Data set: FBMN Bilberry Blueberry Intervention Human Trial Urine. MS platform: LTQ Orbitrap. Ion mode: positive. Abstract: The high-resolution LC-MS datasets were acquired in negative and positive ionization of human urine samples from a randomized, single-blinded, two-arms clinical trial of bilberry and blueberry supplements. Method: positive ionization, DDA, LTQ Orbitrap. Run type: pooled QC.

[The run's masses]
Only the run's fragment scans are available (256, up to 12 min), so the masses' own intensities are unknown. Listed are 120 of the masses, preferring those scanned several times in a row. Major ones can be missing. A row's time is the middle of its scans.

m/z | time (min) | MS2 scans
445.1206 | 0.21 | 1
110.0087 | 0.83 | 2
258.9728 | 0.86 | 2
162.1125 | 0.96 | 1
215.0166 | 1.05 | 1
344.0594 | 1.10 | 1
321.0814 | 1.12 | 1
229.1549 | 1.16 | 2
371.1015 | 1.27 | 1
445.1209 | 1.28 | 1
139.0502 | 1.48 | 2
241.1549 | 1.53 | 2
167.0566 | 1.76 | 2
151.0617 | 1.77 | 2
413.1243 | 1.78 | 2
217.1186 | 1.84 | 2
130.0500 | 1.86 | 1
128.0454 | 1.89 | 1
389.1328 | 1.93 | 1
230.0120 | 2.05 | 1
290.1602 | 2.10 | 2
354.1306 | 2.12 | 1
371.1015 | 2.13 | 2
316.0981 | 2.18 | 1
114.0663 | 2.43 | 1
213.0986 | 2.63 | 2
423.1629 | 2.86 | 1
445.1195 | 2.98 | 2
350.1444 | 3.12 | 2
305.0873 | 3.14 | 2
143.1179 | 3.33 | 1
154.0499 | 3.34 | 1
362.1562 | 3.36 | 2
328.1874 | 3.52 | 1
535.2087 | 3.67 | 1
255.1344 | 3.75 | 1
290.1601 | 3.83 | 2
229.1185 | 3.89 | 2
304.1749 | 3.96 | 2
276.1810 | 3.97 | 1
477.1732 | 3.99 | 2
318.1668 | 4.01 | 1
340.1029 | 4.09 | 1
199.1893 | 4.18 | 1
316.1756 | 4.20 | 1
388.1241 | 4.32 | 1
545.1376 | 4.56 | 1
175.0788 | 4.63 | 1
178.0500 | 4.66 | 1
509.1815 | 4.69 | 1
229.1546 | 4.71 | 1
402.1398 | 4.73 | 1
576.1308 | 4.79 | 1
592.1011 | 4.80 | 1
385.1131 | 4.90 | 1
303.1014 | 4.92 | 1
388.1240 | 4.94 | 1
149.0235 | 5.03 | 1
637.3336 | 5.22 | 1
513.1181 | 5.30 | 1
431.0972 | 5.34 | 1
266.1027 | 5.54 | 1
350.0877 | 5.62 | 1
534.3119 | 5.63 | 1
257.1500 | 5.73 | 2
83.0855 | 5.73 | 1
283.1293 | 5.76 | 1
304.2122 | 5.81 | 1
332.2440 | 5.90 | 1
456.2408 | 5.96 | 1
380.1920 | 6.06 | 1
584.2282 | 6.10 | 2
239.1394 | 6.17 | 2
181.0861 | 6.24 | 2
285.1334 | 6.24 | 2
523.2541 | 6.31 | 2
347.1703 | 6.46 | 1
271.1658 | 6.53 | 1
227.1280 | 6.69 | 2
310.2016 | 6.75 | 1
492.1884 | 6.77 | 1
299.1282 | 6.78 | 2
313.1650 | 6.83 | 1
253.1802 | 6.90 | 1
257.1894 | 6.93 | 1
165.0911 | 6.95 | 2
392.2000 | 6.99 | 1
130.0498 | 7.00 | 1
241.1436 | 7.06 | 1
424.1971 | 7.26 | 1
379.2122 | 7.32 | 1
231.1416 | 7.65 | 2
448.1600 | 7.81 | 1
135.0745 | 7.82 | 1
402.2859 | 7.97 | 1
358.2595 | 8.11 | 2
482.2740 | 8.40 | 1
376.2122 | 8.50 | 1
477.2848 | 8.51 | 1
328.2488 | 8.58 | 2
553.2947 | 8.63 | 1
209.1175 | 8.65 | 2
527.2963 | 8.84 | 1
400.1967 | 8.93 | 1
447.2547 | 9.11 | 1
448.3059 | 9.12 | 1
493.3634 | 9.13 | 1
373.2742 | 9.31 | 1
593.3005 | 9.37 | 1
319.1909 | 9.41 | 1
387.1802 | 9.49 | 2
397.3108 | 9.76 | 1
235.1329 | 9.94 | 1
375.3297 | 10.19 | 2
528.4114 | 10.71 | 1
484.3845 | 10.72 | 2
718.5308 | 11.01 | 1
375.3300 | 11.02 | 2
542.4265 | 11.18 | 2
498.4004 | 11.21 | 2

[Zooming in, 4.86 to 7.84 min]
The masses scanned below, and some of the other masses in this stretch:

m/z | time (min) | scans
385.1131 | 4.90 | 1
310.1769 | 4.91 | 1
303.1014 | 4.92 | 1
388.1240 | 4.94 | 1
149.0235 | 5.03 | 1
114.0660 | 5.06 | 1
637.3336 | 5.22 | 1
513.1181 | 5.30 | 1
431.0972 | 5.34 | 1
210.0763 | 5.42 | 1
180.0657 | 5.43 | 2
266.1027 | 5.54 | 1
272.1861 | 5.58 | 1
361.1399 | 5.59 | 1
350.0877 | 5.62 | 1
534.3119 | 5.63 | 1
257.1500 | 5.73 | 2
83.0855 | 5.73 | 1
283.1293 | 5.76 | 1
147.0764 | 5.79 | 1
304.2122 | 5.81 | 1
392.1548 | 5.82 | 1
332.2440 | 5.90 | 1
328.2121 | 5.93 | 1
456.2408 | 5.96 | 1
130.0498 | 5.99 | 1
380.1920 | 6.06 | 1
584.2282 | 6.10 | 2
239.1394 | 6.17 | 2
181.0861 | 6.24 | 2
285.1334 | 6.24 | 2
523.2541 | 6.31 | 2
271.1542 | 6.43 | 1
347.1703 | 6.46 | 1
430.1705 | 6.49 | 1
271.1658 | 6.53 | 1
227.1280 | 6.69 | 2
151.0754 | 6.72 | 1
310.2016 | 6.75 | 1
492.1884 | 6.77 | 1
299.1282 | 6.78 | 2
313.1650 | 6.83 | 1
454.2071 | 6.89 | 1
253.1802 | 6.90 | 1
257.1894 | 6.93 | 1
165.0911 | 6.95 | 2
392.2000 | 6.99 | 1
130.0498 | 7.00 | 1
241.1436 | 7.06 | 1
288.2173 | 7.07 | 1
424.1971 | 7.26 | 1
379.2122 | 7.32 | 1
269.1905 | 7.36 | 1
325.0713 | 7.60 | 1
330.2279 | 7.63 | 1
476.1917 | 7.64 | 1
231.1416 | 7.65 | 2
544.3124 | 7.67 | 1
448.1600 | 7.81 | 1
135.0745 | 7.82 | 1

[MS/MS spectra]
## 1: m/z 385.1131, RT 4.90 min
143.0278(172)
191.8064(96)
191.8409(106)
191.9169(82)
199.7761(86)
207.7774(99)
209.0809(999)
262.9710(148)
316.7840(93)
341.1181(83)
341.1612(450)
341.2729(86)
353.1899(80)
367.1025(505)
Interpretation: Best ion formula, uncertain: C17H21O10+. This scan alone may not settle the call.
Peak formulas, by exact mass:
  367.1025 C17H19O9+ (loss of H2O)
  209.0809 C11H13O4+

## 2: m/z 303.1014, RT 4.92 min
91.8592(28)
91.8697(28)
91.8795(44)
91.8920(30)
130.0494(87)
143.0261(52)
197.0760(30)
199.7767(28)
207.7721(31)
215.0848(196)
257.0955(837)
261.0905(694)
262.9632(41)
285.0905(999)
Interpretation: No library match. Tentative formulas, best first: C20H15O3+ 0.94. If C20H15O3+: assigned ions: 285.0905 C20H13O2+, 261.0905 C18H13O2+, 257.0955 C19H13O+, 215.0848 C17H11+. Losses from the precursor: H2O to 285.0905, C2H2O to 261.0905, CH2O2 to 257.0955.

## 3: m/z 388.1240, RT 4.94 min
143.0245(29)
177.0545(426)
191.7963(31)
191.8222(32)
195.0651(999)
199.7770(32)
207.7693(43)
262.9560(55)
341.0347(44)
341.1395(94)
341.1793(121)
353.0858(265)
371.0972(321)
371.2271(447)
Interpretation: Best ion formula, uncertain: C16H22NO10+.
Peak formulas, by exact mass:
  371.0972 C16H19O10+ (loss of NH3)
  353.0858 C16H17O9+ (loss of H2O + NH3)
  195.0651 C10H11O4+
  177.0545 C10H9O3+

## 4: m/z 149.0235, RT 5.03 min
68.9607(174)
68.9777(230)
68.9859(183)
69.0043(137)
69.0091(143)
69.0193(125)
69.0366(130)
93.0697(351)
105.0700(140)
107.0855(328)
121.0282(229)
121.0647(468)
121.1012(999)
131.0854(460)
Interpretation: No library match. No formula scored well. Losses from the precursor: CO to 121.0282.

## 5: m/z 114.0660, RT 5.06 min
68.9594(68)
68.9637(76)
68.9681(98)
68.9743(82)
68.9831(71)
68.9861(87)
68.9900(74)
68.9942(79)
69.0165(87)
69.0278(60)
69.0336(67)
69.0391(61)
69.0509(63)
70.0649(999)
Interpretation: C4H8N3O+; most likely C4H7N3O as [M+H]+. No structure assigned.

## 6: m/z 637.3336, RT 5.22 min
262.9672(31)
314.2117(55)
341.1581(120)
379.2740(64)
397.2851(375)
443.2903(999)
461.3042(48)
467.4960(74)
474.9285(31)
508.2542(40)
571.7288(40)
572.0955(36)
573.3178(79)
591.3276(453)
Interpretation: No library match. Tentative formulas, best first: C32H49N2O11+ 0.62. If C32H49N2O11+: peaks explained: 591.3276 C31H47N2O9+, 573.3178 C31H45N2O8+, 461.3042 C31H41O3+, 443.2903 C26H39N2O4+, 397.2851 C25H37N2O2+, 379.2740 C25H35N2O+, 341.1581 C17H25O7+, 314.2117 C20H28NO2+. Losses from the precursor: CH2O2 to 591.3276.

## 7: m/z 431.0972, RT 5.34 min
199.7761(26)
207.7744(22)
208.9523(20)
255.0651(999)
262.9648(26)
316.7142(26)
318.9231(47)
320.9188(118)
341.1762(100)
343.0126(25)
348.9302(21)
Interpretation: Best ion formula, uncertain: C21H19O10+.
Peak formulas, by exact mass:
  255.0651 C15H11O4+

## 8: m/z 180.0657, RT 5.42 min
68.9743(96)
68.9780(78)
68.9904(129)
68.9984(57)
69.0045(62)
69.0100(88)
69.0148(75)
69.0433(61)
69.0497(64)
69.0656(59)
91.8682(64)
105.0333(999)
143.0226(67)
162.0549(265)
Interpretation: Tentatively Hippuric acid, O=C(O)CNC(=O)c1ccccc1 or a related isomer (C9H9NO3, [M+H]+).
Peak formulas, by exact mass:
  162.0549 C9H8NO2+ (loss of H2O)
  105.0333 C7H5O+ (loss of C2H5NO2)

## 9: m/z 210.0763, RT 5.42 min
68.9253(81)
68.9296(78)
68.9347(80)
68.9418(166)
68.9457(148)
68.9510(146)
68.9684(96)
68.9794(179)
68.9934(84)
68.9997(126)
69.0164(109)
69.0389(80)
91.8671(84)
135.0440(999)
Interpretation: Best ion formula, uncertain: C10H12NO4+.
Peak formulas, by exact mass:
  135.0440 C8H7O2+ (loss of C2H5NO2)

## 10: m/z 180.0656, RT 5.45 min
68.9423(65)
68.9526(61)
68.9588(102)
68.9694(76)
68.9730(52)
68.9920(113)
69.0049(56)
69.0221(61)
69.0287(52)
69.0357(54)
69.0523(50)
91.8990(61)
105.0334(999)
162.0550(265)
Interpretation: Tentatively Hippuric acid, O=C(O)CNC(=O)c1ccccc1 or a related isomer (C9H9NO3, [M+H]+).
Peak formulas, by exact mass:
  162.0550 C9H8NO2+ (loss of H2O)
  105.0334 C7H5O+ (loss of C2H5NO2)

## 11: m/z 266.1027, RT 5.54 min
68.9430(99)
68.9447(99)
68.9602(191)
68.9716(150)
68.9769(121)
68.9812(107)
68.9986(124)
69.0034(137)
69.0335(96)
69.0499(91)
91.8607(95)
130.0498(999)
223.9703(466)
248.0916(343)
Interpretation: Tentatively N-Phenylacetylglutamic acid, O=C(O)CCC(NC(=O)Cc1ccccc1)C(=O)O or a related isomer (C13H15NO5, [M+H]+). This scan alone may not settle the call.
Structure candidates for C13H15NO5 [M+H]+, most likely first:
  0.42 N-Phenylacetylglutamic acid, O=C(O)CCC(NC(=O)Cc1ccccc1)C(=O)O
  0.58 not listed
Peak formulas, by exact mass:
  248.0916 C13H14NO4+ (loss of H2O)
  130.0498 C5H8NO3+
  69.0335 C4H5O+

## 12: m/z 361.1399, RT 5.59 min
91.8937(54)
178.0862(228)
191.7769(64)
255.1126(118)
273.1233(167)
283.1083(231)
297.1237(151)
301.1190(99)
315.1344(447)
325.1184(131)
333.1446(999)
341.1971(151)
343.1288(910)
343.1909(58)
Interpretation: C18H21N2O6+; most likely C18H20N2O6 as [M+H]+. No structure assigned.
Peak formulas, by exact mass:
  343.1288 C18H19N2O5+ (loss of H2O)
  333.1446 C17H21N2O5+ (loss of CO)
  325.1184 C18H17N2O4+ (loss of 2 H2O)
  297.1237 C17H17N2O3+ (loss of CH2O2 + H2O)
  273.1233 C15H17N2O3+ (loss of C3H4O3)
  255.1126 C15H15N2O2+
  178.0862 C10H12NO2+

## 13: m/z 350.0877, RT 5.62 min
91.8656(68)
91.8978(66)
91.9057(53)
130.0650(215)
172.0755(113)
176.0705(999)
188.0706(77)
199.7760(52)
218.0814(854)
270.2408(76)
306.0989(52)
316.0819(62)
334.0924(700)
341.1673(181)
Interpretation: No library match. Tentative formulas, best first: C17H20NO3S2+ 0.39; C16H16NO8+ 0.28.

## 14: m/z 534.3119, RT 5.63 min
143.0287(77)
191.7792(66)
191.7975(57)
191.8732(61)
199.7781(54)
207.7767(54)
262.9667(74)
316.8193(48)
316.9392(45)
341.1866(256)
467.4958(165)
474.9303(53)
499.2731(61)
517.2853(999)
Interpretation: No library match. Tentative formulas, best first: C35H40N3O2+ 0.46. Losses from the precursor: NH3 to 517.2853.

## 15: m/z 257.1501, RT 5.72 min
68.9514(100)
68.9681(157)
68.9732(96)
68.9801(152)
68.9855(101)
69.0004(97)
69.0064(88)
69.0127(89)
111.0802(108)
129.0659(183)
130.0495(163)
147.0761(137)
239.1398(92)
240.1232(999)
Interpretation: Best ion formula, uncertain: C12H21N2O4+. This scan alone may not settle the call.
Peak formulas, by exact mass:
  240.1232 C12H18NO4+ (loss of NH3)
  147.0761 C5H11N2O3+
  130.0495 C5H8NO3+
  129.0659 C5H9N2O2+
  111.0802 C7H11O+

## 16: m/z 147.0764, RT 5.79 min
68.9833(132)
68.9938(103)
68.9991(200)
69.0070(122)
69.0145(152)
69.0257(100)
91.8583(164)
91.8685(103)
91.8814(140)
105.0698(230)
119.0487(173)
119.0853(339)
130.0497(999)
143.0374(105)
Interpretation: Best ion formula, uncertain: C5H11N2O3+. Some main peaks are unassigned, so the spectrum may be mixed.

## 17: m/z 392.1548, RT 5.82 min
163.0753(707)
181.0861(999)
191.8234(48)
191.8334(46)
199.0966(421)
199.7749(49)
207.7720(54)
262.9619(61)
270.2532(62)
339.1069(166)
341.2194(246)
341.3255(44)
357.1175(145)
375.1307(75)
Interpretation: Best ion formula, uncertain: C16H26NO10+. This scan alone may not settle the call.
Peak formulas, by exact mass:
  357.1175 C16H21O9+ (loss of H2O + NH3)
  339.1069 C16H19O8+ (loss of 2 H2O + NH3)
  199.0966 C10H15O4+
  181.0861 C10H13O3+
  163.0753 C10H11O2+

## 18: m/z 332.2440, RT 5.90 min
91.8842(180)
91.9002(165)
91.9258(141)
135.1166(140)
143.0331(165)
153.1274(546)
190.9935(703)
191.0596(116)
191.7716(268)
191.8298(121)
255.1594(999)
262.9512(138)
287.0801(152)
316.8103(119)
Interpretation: Best ion formula, uncertain: C17H34NO5+. This scan alone may not settle the call. Some main peaks are unassigned, so the spectrum may be mixed.

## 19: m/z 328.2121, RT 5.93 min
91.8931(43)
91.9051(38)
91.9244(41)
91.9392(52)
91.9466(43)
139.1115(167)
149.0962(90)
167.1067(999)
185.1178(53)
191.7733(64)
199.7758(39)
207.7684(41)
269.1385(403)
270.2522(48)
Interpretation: Best ion formula, uncertain: C17H30NO5+. Another ion of the same compound would help confirm this.
Peak formulas, by exact mass:
  269.1385 C14H21O5+ (loss of C3H9N)
  167.1067 C10H15O2+
  149.0962 C10H13O+
  139.1115 C9H15O+

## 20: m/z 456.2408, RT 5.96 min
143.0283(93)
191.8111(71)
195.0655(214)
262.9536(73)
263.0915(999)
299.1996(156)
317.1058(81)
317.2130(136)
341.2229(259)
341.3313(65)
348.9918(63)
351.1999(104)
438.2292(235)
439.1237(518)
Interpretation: C23H38NO6S+; most likely C23H37NO6S as [M+H]+. No structure assigned. This scan alone may not settle the call.
Peak formulas, by exact mass:
  438.2292 C23H36NO5S+ (loss of H2O)
  317.2130 C17H33O3S+
  317.1058 C14H21O6S+
  299.1996 C20H27O2+
  263.0915 C14H15O5+
  195.0655 C10H11O4+

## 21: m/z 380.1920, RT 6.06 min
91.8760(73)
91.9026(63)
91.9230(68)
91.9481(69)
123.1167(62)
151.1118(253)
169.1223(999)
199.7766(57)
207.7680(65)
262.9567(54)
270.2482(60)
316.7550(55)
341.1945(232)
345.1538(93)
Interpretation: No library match. Tentative formulas, best first: C16H30NO9+ 0.13.

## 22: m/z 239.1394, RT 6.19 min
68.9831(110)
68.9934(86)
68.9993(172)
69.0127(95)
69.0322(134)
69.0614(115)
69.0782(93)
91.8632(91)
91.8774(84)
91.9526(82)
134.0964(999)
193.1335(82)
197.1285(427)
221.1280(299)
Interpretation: C12H19N2O3+; most likely C12H18N2O3 as [M+H]+. No structure assigned. This scan alone may not settle the call.
Structure candidates for C12H18N2O3 [M+H]+, most likely first:
  0.16 CC(=O)NC(CCCCn1cccc1)C(=O)O (in silico)
  0.84 not listed
Peak formulas, by exact mass:
  221.1280 C12H17N2O2+ (loss of H2O)
  197.1285 C10H17N2O2+ (loss of C2H2O)
  193.1335 C11H17N2O+ (loss of CH2O2)
  134.0964 C9H12N+

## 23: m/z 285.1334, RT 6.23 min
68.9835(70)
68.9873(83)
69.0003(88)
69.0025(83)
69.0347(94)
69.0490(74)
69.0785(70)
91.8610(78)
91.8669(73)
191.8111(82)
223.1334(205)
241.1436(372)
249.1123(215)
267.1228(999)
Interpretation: Composition C14H21O6+; not identified further. This scan alone may not settle the call.
Peak formulas, by exact mass:
  267.1228 C14H19O5+ (loss of H2O)
  249.1123 C14H17O4+ (loss of 2 H2O)
  241.1436 C13H21O4+ (loss of CO2)

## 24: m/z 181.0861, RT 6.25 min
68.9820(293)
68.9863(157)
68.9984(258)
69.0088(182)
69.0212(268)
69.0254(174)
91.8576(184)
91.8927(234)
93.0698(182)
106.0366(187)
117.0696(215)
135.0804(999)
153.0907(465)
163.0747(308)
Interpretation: Composition C10H13O3+; not identified further. Some main peaks are unassigned, so the spectrum may be mixed.

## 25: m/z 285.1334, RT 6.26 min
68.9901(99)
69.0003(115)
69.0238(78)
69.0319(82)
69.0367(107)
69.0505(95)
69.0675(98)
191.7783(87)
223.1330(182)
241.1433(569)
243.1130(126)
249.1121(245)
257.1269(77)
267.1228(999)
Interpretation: Composition C14H21O6+; not identified further. This scan alone may not settle the call.
Peak formulas, by exact mass:
  267.1228 C14H19O5+ (loss of H2O)
  249.1121 C14H17O4+ (loss of 2 H2O)
  241.1433 C13H21O4+ (loss of CO2)
  223.1330 C13H19O3+ (loss of CH2O3)

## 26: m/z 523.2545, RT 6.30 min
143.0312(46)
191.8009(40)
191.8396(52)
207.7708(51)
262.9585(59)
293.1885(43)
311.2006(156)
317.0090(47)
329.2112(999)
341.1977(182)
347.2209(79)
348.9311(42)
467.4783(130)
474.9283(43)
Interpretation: Best ion formula, uncertain: C27H39O10+. This scan alone may not settle the call.
Peak formulas, by exact mass:
  347.2209 C21H31O4+
  329.2112 C21H29O3+
  311.2006 C21H27O2+
  293.1885 C21H25O+

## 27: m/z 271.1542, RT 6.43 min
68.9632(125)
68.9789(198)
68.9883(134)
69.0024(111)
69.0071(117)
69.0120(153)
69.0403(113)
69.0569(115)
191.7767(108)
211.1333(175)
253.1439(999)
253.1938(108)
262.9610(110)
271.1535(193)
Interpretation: Composition C14H23O5+; not identified further. Another ion of the same compound would help confirm this. Some main peaks are unassigned, so the spectrum may be mixed.

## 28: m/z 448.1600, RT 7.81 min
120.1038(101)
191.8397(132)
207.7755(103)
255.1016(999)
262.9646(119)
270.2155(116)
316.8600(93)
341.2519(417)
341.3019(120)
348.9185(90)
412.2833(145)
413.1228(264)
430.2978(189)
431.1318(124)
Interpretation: C22H26NO9+; most likely C22H22O9 as [M+NH4]+. No structure assigned. Some main peaks are unassigned, so the spectrum may be mixed.

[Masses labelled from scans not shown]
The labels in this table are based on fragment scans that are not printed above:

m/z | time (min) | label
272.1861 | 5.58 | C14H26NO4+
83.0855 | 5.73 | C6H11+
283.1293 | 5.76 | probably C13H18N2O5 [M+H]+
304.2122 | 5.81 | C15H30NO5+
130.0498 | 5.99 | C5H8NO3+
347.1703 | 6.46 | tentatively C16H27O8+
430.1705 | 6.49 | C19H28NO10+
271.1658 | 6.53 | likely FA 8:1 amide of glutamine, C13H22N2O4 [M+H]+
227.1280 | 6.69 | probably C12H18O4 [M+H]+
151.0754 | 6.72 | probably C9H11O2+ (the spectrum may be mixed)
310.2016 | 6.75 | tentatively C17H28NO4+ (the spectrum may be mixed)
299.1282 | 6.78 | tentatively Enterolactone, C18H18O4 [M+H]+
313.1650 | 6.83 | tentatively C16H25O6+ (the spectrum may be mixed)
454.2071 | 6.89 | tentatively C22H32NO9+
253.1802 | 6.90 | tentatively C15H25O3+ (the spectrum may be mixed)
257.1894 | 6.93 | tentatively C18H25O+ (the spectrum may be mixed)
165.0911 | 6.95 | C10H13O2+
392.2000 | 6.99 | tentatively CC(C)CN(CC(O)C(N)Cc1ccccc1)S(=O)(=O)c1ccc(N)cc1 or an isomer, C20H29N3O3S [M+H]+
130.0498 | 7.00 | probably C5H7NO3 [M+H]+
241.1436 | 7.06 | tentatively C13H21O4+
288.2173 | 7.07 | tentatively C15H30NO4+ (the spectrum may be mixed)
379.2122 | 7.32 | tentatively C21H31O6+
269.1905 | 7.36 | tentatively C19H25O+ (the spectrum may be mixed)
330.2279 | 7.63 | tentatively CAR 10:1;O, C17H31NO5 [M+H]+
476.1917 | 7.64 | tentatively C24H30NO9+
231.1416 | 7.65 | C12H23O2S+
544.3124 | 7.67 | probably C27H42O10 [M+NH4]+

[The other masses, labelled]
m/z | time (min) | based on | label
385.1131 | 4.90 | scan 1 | tentatively C17H21O10+
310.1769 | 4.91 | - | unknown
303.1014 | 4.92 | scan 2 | unknown
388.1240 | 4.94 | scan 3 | tentatively C16H22NO10+
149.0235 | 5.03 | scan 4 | unknown
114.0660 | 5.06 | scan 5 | probably C4H7N3O [M+H]+
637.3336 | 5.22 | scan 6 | unknown
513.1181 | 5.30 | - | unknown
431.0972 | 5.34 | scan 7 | tentatively C21H19O10+
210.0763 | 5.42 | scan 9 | tentatively C10H12NO4+
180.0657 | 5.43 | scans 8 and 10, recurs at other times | tentatively Hippuric acid or an isomer, C9H9NO3 [M+H]+ (perhaps background, or a peak's tail)
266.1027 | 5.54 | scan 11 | tentatively N-Phenylacetylglutamic acid or an isomer, C13H15NO5 [M+H]+
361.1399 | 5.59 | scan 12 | probably C18H20N2O6 [M+H]+
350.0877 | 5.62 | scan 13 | unknown
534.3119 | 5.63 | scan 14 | unknown
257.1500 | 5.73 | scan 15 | tentatively C12H21N2O4+
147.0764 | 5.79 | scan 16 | tentatively C5H11N2O3+ (the spectrum may be mixed)
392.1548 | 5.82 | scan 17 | tentatively C16H26NO10+
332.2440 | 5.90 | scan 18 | tentatively C17H34NO5+ (the spectrum may be mixed)
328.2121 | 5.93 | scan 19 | tentatively C17H30NO5+
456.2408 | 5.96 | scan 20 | probably C23H37NO6S [M+H]+
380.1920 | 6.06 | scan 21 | unknown
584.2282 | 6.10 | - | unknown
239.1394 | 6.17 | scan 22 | probably C12H18N2O3 [M+H]+
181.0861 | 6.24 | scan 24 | probably C10H13O3+ (the spectrum may be mixed)
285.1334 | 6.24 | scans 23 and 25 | probably C14H21O6+
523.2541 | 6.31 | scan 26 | tentatively C27H39O10+
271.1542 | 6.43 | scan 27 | probably C14H23O5+ (the spectrum may be mixed)
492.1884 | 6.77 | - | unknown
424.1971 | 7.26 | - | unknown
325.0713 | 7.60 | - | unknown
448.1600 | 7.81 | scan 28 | probably C22H22O9 [M+NH4]+ (the spectrum may be mixed)
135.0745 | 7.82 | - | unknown